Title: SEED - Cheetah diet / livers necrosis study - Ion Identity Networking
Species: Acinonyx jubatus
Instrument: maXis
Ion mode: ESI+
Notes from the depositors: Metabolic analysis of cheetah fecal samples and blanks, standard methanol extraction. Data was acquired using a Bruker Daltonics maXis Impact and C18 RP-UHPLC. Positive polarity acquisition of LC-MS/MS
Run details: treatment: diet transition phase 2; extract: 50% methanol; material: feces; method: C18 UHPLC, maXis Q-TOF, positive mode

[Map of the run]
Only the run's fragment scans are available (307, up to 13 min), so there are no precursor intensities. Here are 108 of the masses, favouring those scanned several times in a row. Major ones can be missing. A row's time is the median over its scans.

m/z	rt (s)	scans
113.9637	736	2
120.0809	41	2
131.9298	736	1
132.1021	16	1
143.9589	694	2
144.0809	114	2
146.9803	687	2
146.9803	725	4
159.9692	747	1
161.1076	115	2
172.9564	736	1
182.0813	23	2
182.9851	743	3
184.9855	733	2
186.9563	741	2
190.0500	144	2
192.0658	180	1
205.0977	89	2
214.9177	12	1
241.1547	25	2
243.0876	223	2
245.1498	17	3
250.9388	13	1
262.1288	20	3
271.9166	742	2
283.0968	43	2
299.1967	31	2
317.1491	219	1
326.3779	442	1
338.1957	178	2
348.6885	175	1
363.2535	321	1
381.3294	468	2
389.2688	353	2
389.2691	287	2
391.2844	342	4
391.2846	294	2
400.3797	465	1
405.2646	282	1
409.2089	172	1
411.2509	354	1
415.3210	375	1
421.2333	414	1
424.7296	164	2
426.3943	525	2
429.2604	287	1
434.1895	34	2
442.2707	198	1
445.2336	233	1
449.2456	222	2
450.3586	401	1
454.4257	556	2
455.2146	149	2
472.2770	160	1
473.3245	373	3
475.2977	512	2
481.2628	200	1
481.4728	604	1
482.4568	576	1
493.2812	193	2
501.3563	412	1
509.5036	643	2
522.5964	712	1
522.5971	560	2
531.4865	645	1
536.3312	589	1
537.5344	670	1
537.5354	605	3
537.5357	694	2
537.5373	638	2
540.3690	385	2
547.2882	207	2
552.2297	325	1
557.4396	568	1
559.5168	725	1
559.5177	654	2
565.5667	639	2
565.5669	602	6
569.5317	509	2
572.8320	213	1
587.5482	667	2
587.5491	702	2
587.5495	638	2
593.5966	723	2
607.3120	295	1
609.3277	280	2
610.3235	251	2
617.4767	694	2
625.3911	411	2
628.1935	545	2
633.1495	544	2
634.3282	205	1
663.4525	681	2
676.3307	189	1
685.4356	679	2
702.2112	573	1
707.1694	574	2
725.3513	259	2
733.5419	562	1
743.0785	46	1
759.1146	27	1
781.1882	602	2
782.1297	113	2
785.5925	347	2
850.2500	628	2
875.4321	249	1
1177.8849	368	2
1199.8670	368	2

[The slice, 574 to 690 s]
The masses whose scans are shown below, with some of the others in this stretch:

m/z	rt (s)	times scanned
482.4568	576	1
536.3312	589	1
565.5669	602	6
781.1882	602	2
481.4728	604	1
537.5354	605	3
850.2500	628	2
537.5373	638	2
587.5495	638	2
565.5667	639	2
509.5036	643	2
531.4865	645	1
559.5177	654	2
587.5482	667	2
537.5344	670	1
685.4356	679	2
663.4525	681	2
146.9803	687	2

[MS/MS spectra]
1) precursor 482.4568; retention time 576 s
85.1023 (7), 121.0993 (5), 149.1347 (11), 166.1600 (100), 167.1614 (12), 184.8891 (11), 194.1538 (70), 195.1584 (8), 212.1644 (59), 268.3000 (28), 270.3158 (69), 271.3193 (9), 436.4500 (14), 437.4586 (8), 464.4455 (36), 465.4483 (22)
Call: Likely formula C30H59NO3 ([M+H]+, ion C30H60NO3+). Class: Fatty Acyls.

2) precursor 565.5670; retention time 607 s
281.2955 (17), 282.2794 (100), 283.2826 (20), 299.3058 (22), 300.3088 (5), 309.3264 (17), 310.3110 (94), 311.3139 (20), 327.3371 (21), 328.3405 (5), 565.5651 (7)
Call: [M+H]+ of C36H72N2O2; probably N-[2-(hexadecanoylamino)ethyl]octadecanamide, CCCCCCCCCCCCCCCCCC(=O)NCCNC(=O)CCCCCCCCCCCCCCC or a near isomer. Class: Fatty Acyls.

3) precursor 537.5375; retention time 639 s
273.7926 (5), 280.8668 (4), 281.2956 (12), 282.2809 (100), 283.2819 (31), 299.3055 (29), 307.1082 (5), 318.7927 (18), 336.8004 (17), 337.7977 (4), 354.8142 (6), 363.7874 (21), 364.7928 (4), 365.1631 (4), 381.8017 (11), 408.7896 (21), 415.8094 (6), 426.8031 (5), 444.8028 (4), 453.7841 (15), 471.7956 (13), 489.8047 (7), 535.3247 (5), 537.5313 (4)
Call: Ion formula C34H69N2O2+; adduct and structure open.

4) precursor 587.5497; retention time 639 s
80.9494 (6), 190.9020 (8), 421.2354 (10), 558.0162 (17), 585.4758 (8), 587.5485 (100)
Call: Ion formula C36H72N2NaO2+; adduct and structure open. This ion alone may not settle the call.

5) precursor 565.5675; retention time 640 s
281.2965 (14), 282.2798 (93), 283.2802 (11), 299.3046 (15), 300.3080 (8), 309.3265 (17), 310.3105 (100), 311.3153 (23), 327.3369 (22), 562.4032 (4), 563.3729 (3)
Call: [M+H]+ of C36H72N2O2; probably N-[2-(hexadecanoylamino)ethyl]octadecanamide, CCCCCCCCCCCCCCCCCC(=O)NCCNC(=O)CCCCCCCCCCCCCCC or a near isomer.

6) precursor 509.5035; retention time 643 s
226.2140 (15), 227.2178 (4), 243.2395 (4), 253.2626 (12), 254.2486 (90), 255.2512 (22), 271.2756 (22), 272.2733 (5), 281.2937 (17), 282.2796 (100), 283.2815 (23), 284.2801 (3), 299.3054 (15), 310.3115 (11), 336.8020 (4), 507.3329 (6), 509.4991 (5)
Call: [M+H]+ of C32H64N2O2; a weak lead is N-[2-(tetradecanoylamino)ethyl]hexadecanamide, CCCCCCCCCCCCCCCC(=O)NCCNC(=O)CCCCCCCCCCCCC or something close to it. A better scan would help confirm this.

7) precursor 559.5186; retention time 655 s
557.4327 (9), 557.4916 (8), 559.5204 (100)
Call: Ion formula C34H68N2NaO2+; adduct and structure open. This ion alone may not settle the call.

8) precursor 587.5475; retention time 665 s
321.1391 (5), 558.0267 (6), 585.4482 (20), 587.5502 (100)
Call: Likely inorganic or metal-containing ion. A better scan would help confirm this.

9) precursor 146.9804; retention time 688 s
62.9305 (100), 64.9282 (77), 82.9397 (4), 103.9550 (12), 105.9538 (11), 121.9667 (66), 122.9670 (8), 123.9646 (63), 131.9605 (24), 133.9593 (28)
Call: Likely inorganic or metal-containing ion.

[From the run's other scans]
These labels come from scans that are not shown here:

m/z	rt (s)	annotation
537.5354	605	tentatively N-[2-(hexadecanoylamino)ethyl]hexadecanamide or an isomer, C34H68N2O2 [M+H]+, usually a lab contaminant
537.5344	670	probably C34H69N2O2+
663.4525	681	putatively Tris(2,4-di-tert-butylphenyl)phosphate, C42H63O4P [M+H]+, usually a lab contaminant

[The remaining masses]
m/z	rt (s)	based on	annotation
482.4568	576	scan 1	probably C30H59NO3 [M+H]+
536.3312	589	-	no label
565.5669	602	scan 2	likely N-[2-(hexadecanoylamino)ethyl]octadecanamide or an isomer, C36H72N2O2 [M+H]+, usually a lab contaminant
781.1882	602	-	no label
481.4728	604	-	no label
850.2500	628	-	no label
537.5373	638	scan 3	probably C34H69N2O2+
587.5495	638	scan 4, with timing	probably [M+Na]+ of the molecule that gives 565.5667 (likely N-[2-(hexadecanoylamino)ethyl]octadecanamide or an isomer), usually a lab contaminant
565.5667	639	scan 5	likely N-[2-(hexadecanoylamino)ethyl]octadecanamide or an isomer, C36H72N2O2 [M+H]+, usually a lab contaminant
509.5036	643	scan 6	tentatively N-[2-(tetradecanoylamino)ethyl]hexadecanamide or an isomer, C32H64N2O2 [M+H]+, usually a lab contaminant
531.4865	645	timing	probably [M+Na]+ of the molecule that gives 509.5036 (C32H64N2O2), usually a lab contaminant
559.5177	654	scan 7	probably C34H68N2NaO2+
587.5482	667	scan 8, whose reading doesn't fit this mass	no label
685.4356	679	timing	probably [M+Na]+ of the molecule that gives 663.4525 (putatively Tris(2,4-di-tert-butylphenyl)phosphate), usually a lab contaminant
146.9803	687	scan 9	probably an inorganic or metal-containing ion

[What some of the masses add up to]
- At 639 s, 2 masses probably come from one molecule, likely N-[2-(hexadecanoylamino)ethyl]octadecanamide or an isomer (C36H72N2O2), usually a lab contaminant: 565.5667 [M+H]+ and 587.5495 [M+Na]+.
- At 643 s, 2 masses probably come from one molecule, tentatively N-[2-(tetradecanoylamino)ethyl]hexadecanamide or an isomer (C32H64N2O2), usually a lab contaminant: 509.5036 [M+H]+ and 531.4865 [M+Na]+.
- At 681 s, 2 masses probably come from one molecule, putatively Tris(2,4-di-tert-butylphenyl)phosphate (C42H63O4P), usually a lab contaminant: 663.4525 [M+H]+ and 685.4356 [M+Na]+.